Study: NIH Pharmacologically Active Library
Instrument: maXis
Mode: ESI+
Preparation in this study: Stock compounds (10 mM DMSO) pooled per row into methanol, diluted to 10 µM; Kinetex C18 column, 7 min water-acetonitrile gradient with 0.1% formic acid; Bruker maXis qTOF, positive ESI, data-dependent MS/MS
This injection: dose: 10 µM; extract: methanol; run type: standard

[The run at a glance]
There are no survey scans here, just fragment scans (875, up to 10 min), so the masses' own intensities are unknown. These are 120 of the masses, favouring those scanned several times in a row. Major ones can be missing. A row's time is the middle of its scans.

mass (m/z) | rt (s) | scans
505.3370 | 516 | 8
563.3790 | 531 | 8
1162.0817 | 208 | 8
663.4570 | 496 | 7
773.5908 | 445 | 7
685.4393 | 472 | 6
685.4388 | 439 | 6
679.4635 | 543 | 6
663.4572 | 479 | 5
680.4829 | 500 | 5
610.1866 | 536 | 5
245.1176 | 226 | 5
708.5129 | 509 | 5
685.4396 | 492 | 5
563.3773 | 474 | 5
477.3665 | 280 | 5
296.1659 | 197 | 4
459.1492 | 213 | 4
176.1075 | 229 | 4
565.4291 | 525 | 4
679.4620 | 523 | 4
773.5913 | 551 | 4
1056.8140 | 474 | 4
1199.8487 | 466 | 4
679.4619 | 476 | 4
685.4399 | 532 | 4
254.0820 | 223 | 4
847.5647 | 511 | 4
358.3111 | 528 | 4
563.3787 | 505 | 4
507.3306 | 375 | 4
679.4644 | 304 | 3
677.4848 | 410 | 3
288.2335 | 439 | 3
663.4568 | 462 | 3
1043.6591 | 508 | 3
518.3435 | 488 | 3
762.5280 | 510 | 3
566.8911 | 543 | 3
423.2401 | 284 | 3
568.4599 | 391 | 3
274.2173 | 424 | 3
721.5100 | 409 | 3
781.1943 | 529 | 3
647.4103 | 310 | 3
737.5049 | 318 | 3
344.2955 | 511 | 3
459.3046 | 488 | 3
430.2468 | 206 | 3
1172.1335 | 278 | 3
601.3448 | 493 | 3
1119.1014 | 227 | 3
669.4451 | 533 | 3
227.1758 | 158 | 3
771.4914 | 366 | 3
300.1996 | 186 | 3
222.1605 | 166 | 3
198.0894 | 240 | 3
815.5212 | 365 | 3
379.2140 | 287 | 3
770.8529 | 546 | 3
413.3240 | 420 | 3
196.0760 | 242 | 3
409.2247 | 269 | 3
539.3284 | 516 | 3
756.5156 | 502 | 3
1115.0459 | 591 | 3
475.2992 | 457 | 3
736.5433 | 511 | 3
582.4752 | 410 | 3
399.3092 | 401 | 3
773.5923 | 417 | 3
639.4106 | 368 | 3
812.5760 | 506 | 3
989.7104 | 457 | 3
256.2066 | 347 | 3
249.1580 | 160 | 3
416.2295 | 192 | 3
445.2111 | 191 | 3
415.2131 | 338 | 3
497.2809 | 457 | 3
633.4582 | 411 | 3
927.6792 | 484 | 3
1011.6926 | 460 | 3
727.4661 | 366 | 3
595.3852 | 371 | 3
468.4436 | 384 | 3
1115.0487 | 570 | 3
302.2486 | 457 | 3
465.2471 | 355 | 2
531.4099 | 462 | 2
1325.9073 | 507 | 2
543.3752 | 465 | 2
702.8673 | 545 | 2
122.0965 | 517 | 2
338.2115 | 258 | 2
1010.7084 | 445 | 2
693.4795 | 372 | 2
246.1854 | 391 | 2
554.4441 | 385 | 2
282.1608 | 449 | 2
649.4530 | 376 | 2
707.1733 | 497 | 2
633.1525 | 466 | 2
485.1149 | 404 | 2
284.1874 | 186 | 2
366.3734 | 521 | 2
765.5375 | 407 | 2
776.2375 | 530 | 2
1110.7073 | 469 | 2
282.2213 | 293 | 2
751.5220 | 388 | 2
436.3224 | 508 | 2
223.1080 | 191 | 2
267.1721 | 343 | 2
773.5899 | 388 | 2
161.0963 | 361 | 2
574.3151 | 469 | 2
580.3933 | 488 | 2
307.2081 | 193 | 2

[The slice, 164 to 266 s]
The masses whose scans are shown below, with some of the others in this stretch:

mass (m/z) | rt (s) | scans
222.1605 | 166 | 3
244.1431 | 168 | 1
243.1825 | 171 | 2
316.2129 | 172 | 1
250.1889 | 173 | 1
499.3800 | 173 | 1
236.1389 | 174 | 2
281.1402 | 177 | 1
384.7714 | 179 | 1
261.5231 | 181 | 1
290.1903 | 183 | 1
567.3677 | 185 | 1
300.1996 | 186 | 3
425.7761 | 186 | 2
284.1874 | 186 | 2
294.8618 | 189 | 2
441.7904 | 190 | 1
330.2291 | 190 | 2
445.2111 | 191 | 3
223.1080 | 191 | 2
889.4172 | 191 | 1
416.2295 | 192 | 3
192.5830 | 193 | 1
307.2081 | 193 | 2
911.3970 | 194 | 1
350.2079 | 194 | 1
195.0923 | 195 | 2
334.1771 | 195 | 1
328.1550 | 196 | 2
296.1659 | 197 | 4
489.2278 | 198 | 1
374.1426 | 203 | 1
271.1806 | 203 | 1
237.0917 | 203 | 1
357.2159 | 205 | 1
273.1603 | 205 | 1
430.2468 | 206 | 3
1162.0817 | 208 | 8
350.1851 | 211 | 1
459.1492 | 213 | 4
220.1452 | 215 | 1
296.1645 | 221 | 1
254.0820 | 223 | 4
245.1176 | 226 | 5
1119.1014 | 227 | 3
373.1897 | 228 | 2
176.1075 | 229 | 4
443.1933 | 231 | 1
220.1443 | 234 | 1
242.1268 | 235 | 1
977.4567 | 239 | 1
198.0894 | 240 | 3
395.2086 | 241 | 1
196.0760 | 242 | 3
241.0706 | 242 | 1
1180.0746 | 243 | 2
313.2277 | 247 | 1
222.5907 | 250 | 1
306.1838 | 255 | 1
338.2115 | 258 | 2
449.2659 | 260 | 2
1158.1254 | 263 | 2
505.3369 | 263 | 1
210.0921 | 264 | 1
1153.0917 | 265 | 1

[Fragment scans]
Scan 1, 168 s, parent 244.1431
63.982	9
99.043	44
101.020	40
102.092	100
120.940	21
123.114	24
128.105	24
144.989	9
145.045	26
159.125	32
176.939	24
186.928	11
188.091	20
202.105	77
[M+Na]+ of C12H19N3O, probably Procarbazine, CNNCc1ccc(C(=O)NC(C)C)cc1. This ion alone may not settle the call. Estimated probability 0.82.
Peaks: 102.092 C5H12NO+

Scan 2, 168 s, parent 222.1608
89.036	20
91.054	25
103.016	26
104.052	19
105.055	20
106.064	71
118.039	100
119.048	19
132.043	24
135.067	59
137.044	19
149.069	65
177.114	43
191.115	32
Appears at about the same time as scan 1, and the two masses fit one molecule, C12H19N3O, as [M+Na]+ there and [M+H]+ here. [M+H]+ of C12H19N3O, probably Procarbazine, CNNCc1ccc(C(=O)NC(C)C)cc1. Estimated probability 0.88.
Peaks: 91.054 C7H7+ benzyl/tropylium | 106.064 C7H8N+ | 118.039 C6H4N3+ | 119.048 C8H7O+ | 149.069 C8H9N2O+
Possible structures for C12H19N3O [M+H]+ (probability): Procarbazine, CNNCc1ccc(C(=O)NC(C)C)cc1, p=0.88 | none of these, p=0.12

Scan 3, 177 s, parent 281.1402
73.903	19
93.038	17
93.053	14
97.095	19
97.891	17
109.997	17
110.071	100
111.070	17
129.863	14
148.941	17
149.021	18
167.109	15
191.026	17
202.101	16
[M+H]+ of C16H16N4O; a weak lead is Histidine beta naphthylamide, NC(Cc1cnc[nH]1)C(=O)Nc1ccc2ccccc2c1 or something close to it. Some main peaks are unassigned, so the spectrum may be mixed.

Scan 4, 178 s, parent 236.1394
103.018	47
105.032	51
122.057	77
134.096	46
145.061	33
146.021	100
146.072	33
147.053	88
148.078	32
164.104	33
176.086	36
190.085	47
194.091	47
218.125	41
Ion formula probably C12H18N3O2+. The call may need more than this one scan. Some main peaks are unassigned, so the spectrum may be mixed.

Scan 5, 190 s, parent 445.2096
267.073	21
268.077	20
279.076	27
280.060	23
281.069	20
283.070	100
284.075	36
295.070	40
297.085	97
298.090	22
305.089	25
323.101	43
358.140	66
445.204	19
C22H29N4O6+; most likely C22H28N4O6 as [M+H]+. No structure assigned. Estimated probability 0.96. Class: Anthracenes.
Peaks: 268.077 C19H10NO+ | 283.070 C15H11N2O4+ | 305.089 C13H13N4O5+ | 323.101 C13H15N4O6+ | 358.140 C18H20N3O5+ | 445.204 C22H29N4O6+ precursor
Possible structures for C22H28N4O6 [M+H]+ (probability): mitoxantrone, O=C1c2c(O)ccc(O)c2C(=O)c2c(NCCNCCO)ccc(NCCNCCO)c21, p=0.13 | none of these, p=0.87

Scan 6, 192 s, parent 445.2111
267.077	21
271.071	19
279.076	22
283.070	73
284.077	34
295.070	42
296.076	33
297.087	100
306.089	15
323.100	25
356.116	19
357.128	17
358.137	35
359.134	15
[M+H]+ of C22H28N4O6; best candidate, uncertain: mitoxantrone, O=C1c2c(O)ccc(O)c2C(=O)c2c(NCCNCCO)ccc(NCCNCCO)c21. Estimated probability 0.58.
Peaks: 323.100 C13H15N4O6+ | 357.128 C20H21O6+ | 358.137 C18H20N3O5+
Possible structures for C22H28N4O6 [M+H]+ (probability): mitoxantrone, O=C1c2c(O)ccc(O)c2C(=O)c2c(NCCNCCO)ccc(NCCNCCO)c21, p=0.64 | O=C1c2c(O)ccc(NCCNCCO)c2C(=O)c2c(NCCNCCO)ccc(O)c21, p=0.04 | O=C1c2ccc(NCCNCCO)c(NCCNCCO)c2C(=O)c2c(O)ccc(O)c21, p=0.04 | CC(O)NCCNc1ccc(NCCNC(C)O)c2c1C(=O)c1c(O)ccc(O)c1C2=O, p=0.03 | none of these, p=0.25

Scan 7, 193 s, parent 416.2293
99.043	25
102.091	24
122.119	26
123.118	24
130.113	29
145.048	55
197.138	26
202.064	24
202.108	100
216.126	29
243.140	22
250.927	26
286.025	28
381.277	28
The ion is C20H34NO8+. A better scan would help confirm this. Some main peaks are unassigned, so the spectrum may be mixed.

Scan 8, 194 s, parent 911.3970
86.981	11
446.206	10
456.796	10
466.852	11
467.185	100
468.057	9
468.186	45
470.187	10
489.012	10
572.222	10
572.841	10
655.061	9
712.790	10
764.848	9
Appears at about the same time as scan 6, and together they fit one molecule, C22H28N4O6, as [M+H]+ there and [2M+Na]+ here. [2M+Na]+ of C22H28N4O6; best candidate, uncertain: mitoxantrone, O=C1c2c(O)ccc(O)c2C(=O)c2c(NCCNCCO)ccc(NCCNCCO)c21. This ion alone may not settle the call. Estimated probability 0.52.

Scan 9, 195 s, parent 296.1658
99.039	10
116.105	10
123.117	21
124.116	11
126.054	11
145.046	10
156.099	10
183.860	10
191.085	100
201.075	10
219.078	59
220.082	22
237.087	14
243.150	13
[M+H]+ of C19H21NO2; best candidate, uncertain: CCCN1CCc2cccc3c2C1Cc1ccc(O)c(O)c1-3. Estimated probability 0.57.
Peaks: 116.105 C6H14NO+ | 123.117 C9H15+ | 126.054 C6H8NO2+ | 191.085 C15H11+ | 219.078 C16H11O+
Possible structures for C19H21NO2 [M+H]+ (probability): CCCN1CCc2cccc3c2C1Cc1ccc(O)c(O)c1-3, p=0.57 | CC(C)N1CCc2cccc3c2C1Cc1ccc(O)c(O)c1-3, p=0.03 | none of these, p=0.40

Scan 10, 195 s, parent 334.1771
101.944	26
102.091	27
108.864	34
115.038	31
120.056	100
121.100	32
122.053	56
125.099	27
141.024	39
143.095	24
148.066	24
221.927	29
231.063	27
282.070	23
The ion is C20H25NNaO2+. This ion alone may not settle the call. Some main peaks are unassigned, so the spectrum may be mixed.

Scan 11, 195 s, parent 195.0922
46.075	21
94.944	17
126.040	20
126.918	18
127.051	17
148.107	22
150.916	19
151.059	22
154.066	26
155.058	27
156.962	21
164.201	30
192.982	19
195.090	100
Ion formula probably C13H11N2+. A better scan would help confirm this. Some main peaks are unassigned, so the spectrum may be mixed.

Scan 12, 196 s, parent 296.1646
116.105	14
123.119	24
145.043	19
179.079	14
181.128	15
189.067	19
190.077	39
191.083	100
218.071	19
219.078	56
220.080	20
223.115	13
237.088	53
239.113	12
The ion is C19H22NO2+. Estimated probability 0.99. Class: Aporphines.
Peaks: 191.083 C15H11+ | 219.078 C16H11O+ | 237.088 C16H13O2+

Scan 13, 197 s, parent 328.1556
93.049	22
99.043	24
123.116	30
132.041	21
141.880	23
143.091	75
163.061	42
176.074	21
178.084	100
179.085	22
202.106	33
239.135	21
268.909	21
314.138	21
Ion formula probably C19H22NO4+. Some main peaks are unassigned, so the spectrum may be mixed.

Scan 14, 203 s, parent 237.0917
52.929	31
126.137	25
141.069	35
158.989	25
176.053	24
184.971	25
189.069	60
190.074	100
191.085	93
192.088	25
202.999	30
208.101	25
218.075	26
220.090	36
Ion formula probably C16H13O2+. Some main peaks are unassigned, so the spectrum may be mixed.

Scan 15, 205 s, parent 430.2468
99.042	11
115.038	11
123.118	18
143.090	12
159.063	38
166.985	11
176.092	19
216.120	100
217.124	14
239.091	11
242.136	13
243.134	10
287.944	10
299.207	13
[M+H]+ of C21H35NO8, probably COC(=O)CCC(=O)OCCN1C(C)(C)CC(OC(=O)CCC(=O)OC)CC1(C)C. A better scan would help confirm this. Estimated probability 0.73.
Peaks: 99.042 C5H7O2+ | 115.038 C5H7O3+ | 123.118 C9H15+ | 159.063 C7H11O4+ | 176.092 C7H14NO4+ | 216.120 C10H18NO4+ | 239.091 C12H15O5+ | 242.136 C12H20NO4+
Possible structures for C21H35NO8 [M+H]+ (probability): COC(=O)CCC(=O)OCCN1C(C)(C)CC(OC(=O)CCC(=O)OC)CC1(C)C, p=0.73 | none of these, p=0.27

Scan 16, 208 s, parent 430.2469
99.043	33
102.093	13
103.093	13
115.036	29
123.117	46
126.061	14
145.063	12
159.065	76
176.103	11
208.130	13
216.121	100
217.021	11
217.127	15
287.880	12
[M+H]+ of C21H35NO8, probably COC(=O)CCC(=O)OCCN1C(C)(C)CC(OC(=O)CCC(=O)OC)CC1(C)C. A better scan would help confirm this. Estimated probability 0.73.
Peaks: 99.043 C5H7O2+ | 123.117 C9H15+ | 145.063 C10H9O+ | 159.065 C7H11O4+ | 216.121 C10H18NO4+
Possible structures for C21H35NO8 [M+H]+ (probability): COC(=O)CCC(=O)OCCN1C(C)(C)CC(OC(=O)CCC(=O)OC)CC1(C)C, p=0.73 | none of these, p=0.27

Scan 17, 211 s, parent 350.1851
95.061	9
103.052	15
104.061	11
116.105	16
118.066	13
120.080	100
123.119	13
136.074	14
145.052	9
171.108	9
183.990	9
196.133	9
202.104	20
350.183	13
[M+H]+ of C19H22F3N3; best candidate, uncertain: Nc1ccc(CCN2CCN(c3cccc(C(F)(F)F)c3)CC2)cc1. Estimated probability 0.68.
Peaks: 95.061 C5H7N2+ | 103.052 C8H7+ | 104.061 C3H7FN3+ | 118.066 C8H8N+ | 120.080 C8H10N+ | 202.104 C13H13FN+ | 350.183 C19H23F3N3+ precursor
Possible structures for C19H22F3N3 [M+H]+ (probability): Nc1ccc(CCN2CCN(c3cccc(C(F)(F)F)c3)CC2)cc1, p=0.68 | Nc1ccccc1CCN1CCN(c2cccc(C(F)(F)F)c2)CC1, p=0.04 | none of these, p=0.28

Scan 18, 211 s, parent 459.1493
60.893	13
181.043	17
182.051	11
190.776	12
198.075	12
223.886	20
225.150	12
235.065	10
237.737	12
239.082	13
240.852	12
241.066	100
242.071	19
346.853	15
The ion is C18H28NaO12+. A better scan would help confirm this.

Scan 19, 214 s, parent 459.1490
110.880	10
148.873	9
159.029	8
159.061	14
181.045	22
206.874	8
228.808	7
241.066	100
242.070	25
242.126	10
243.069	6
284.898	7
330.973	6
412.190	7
The ion is C18H28NaO12+. A better scan would help confirm this. Estimated probability 0.94.
Peaks: 159.029 C6H7O5+ | 159.061 C5H12NaO4+ | 181.045 C7H10NaO4+ | 243.069 C7H15O9+

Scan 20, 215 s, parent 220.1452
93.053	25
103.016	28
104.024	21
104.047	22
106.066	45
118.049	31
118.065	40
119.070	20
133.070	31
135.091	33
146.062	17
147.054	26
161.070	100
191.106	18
Ion formula probably C12H18N3O+. The call may need more than this one scan. Estimated probability 0.77.
Peaks: 104.047 C7H6N+ | 106.066 C7H8N+ | 118.065 C8H8N+ | 135.091 C8H11N2+ | 147.054 C8H7N2O+ | 161.070 C9H9N2O+
Possible structures for C12H17N3O [M+H]+ (probability): 4-[(methylhydrazinylidene)methyl]-N-propan-2-ylbenzamide, CNN=Cc1ccc(C(=O)NC(C)C)cc1, p=0.35 | none of these, p=0.65

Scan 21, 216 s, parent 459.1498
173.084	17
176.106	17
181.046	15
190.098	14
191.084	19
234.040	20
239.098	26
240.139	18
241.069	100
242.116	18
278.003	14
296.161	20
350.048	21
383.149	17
The ion is C18H28NaO12+. A better scan would help confirm this. Estimated probability 0.94.
Peaks: 181.046 C7H10NaO4+

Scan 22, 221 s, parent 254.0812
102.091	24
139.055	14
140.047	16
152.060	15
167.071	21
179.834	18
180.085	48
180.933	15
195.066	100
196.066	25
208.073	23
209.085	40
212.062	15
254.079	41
[M+H]+ of C15H11NO3; best candidate, uncertain: Cridanimod, O=C(O)Cn1c2ccccc2c(=O)c2ccccc21.

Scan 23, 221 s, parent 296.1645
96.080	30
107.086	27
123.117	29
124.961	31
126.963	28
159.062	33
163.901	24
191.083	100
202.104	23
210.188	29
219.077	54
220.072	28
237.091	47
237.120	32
[M+H]+ of C19H21NO2; best candidate, uncertain: CCCN1CCc2cccc3c2C1Cc1ccc(O)c(O)c1-3. Some main peaks are unassigned, so the spectrum may be mixed.

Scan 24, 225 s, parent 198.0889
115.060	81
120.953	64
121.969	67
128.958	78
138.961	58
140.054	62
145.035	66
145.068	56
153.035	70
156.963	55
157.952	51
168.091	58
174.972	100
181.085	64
Ion formula probably C11H13NNaO+. This ion alone may not settle the call. Some main peaks are unassigned, so the spectrum may be mixed.

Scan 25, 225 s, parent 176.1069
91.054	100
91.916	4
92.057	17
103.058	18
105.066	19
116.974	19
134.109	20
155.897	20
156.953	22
Ion formula probably C11H14NO+. Estimated probability 0.68.
Peaks: 91.054 C7H7+

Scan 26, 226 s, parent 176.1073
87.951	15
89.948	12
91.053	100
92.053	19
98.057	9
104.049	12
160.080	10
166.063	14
C11H14NO+; most likely C11H13NO as [M+H]+. No structure assigned. Estimated probability 0.73.
Peaks: 91.053 C7H7+ | 104.049 C7H6N+
Possible structures for C11H13NO [M+H]+ (probability): 1-benzylpyrrolidin-2-one, O=C1CCCN1Cc1ccccc1, p=0.26 | N-benzylcyclopropanecarboxamide, O=C(NCc1ccccc1)C1CC1, p=0.06 | none of these, p=0.68

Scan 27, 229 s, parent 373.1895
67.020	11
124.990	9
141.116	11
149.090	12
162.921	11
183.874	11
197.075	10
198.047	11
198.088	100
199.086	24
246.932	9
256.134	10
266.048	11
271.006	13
Comes out with scan 26, and the two masses fit one molecule, C11H13NO, as [M+H]+ there and [2M+Na]+ here. So this ion is probably C22H26N2NaO2+.
Peaks: 67.020 C4H3O+ | 198.088 C11H13NNaO+ | 256.134 C16H18NO2+

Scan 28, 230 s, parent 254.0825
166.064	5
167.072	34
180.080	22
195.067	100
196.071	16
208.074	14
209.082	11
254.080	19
The ion is C15H12NO3+. Estimated probability 0.94.
Peaks: 166.064 C12H8N+ | 180.080 C13H10N+ | 208.074 C14H10NO+ | 254.080 C15H12NO3+ precursor
Possible structures for C15H11NO3 [M+H]+ (probability): Cridanimod, O=C(O)Cn1c2ccccc2c(=O)c2ccccc21, p=0.20 | none of these, p=0.80

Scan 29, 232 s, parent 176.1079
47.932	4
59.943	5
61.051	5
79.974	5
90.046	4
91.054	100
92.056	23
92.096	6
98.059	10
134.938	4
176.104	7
C11H14NO+; most likely C11H13NO as [M+H]+. No structure assigned. Estimated probability 0.81.
Peaks: 91.054 C7H7+ | 98.059 C5H8NO+
Possible structures for C11H13NO [M+H]+ (probability): 1-benzylpyrrolidin-2-one, O=C1CCCN1Cc1ccccc1, p=0.26 | N-benzylcyclopropanecarboxamide, O=C(NCc1ccccc1)C1CC1, p=0.07 | none of these, p=0.67

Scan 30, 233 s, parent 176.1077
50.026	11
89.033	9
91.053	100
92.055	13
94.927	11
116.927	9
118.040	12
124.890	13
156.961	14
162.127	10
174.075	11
Ion formula probably C11H14NO+. A better scan would help confirm this. Estimated probability 0.79.
Peaks: 91.053 C7H7+

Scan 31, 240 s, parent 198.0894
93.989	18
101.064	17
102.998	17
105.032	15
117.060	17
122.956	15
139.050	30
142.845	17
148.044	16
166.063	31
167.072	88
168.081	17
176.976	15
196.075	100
Ion formula probably C13H12NO+. Some main peaks are unassigned, so the spectrum may be mixed.

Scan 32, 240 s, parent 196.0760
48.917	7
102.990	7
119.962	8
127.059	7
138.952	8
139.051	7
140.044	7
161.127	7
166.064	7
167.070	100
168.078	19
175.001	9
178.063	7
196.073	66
The ion is C13H10NO+. Some main peaks are unassigned, so the spectrum may be mixed.

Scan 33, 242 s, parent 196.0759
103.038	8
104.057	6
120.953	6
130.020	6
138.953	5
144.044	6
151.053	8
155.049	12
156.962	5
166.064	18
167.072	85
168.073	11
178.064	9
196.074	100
The ion is C13H10NO+. Estimated probability 0.99.
Peaks: 144.044 C9H6NO+ | 151.053 C12H7+ | 155.049 C11H7O+ | 166.064 C12H8N+ | 178.064 C13H8N+ | 196.074 C13H10NO+ precursor
Possible structures (probability): N-phenylanthranilic acid, O=C(O)c1ccccc1Nc1ccccc1 as [M+H-H2O]+, p=0.21 | Acridone, O=c1c2ccccc2[nH]c2ccccc12 as [M+H]+, p=0.09 | none of these, p=0.70

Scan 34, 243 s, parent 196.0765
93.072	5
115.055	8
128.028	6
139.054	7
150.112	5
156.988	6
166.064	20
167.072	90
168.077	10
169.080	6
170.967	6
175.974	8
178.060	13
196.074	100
The ion is C13H10NO+. Estimated probability 0.99.
Peaks: 115.055 C9H7+ | 139.054 C11H7+ | 166.064 C12H8N+ | 196.074 C13H10NO+ precursor
Possible structures (probability): Acridone, O=c1c2ccccc2[nH]c2ccccc12 as [M+H]+, p=0.18 | N-phenylanthranilic acid, O=C(O)c1ccccc1Nc1ccccc1 as [M+H-H2O]+, p=0.11 | none of these, p=0.71

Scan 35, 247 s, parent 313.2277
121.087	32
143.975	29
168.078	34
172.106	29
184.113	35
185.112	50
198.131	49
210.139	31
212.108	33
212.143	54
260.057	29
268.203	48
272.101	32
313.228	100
Ion formula probably C20H29N2O+. This ion alone may not settle the call. Some main peaks are unassigned, so the spectrum may be mixed.

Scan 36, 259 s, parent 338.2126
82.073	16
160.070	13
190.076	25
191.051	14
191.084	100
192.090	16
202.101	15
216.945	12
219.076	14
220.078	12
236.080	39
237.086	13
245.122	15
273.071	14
Ion formula probably C22H28NO2+. Some main peaks are unassigned, so the spectrum may be mixed.

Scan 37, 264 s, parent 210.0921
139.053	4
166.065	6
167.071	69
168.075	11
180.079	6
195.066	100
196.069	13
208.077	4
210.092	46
C14H12NO+; most likely C14H11NO as [M+H]+. No structure assigned. Estimated probability 0.71.
Peaks: 139.053 C11H7+ | 166.065 C12H8N+ | 180.079 C13H10N+ | 210.092 C14H12NO+ precursor
Possible structures for C14H11NO [M+H]+ (probability): 10-Methyl-9(10H)-acridone, Cn1c2ccccc2c(=O)c2ccccc21, p=0.38 | none of these, p=0.62

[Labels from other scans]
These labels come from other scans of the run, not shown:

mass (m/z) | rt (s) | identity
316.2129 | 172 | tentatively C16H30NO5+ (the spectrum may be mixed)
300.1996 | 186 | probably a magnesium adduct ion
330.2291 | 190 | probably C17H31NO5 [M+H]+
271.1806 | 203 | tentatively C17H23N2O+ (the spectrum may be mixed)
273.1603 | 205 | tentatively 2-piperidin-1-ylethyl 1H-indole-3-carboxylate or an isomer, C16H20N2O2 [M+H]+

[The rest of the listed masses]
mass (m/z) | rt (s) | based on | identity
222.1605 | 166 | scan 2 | likely Procarbazine, C12H19N3O [M+H]+
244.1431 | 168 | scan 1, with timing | probably [M+Na]+ of the molecule that gives 222.1605 (likely Procarbazine)
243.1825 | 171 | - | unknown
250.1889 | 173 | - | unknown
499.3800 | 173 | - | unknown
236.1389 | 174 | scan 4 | tentatively C12H18N3O2+ (the spectrum may be mixed)
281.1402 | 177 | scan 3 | tentatively Histidine beta naphthylamide or an isomer, C16H16N4O [M+H]+ (the spectrum may be mixed)
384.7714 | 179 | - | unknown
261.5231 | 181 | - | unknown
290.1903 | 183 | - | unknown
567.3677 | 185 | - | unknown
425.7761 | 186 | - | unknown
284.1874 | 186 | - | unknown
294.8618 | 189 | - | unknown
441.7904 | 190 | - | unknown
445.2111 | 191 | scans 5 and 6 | tentatively mitoxantrone, C22H28N4O6 [M+H]+
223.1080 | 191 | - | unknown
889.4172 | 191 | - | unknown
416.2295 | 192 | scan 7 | probably C20H34NO8+ (the spectrum may be mixed)
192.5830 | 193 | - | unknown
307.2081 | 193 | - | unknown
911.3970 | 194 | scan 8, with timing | probably [2M+Na]+ of the molecule that gives 445.2111 (tentatively mitoxantrone)
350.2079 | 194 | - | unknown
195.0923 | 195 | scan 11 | tentatively C13H11N2+ (the spectrum may be mixed)
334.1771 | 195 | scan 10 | probably C20H25NNaO2+ (the spectrum may be mixed)
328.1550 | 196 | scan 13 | tentatively C19H22NO4+ (the spectrum may be mixed)
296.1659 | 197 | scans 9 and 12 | tentatively CCCN1CCc2cccc3c2C1Cc1ccc(O)c(O)c1-3, C19H21NO2 [M+H]+
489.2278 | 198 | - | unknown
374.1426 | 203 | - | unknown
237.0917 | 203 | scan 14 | tentatively C16H13O2+ (the spectrum may be mixed)
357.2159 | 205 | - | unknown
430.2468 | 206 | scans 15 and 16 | likely COC(=O)CCC(=O)OCCN1C(C)(C)CC(OC(=O)CCC(=O)OC)CC1(C)C, C21H35NO8 [M+H]+, usually a lab contaminant
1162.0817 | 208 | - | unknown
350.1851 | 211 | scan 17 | tentatively Nc1ccc(CCN2CCN(c3cccc(C(F)(F)F)c3)CC2)cc1, C19H22F3N3 [M+H]+
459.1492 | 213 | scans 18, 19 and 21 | probably C18H28NaO12+
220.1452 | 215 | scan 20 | tentatively C12H18N3O+
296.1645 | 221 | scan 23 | tentatively CCCN1CCc2cccc3c2C1Cc1ccc(O)c(O)c1-3, C19H21NO2 [M+H]+ (the spectrum may be mixed)
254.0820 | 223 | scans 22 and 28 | tentatively Cridanimod, C15H11NO3 [M+H]+
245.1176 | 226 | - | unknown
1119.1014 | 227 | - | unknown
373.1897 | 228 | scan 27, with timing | probably [2M+Na]+ of the molecule that gives 176.1075 (C11H13NO)
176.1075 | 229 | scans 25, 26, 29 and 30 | probably C11H13NO [M+H]+
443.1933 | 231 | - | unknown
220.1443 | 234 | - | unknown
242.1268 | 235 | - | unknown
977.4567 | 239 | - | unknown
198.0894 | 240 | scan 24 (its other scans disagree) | tentatively C11H13NNaO+ (the spectrum may be mixed)
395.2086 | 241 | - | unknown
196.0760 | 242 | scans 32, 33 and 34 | probably C13H10NO+ (the spectrum may be mixed)
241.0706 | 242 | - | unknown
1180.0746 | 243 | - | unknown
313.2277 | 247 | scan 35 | tentatively C20H29N2O+ (the spectrum may be mixed)
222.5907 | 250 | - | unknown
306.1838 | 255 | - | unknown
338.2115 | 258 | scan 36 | tentatively C22H28NO2+ (the spectrum may be mixed)
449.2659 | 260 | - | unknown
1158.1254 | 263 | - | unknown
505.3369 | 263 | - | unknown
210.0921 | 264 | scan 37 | probably C14H11NO [M+H]+
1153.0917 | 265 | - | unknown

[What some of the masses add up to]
- At 166 s, 2 masses probably come from one molecule, likely Procarbazine (C12H19N3O): 222.1605 [M+H]+ and 244.1431 [M+Na]+.
- At 191 s, 2 masses probably come from one molecule, tentatively mitoxantrone (C22H28N4O6): 445.2111 [M+H]+ and 911.3970 [2M+Na]+.
- At 229 s, 2 masses probably come from one molecule, C11H13NO: 176.1075 [M+H]+ and 373.1897 [2M+Na]+.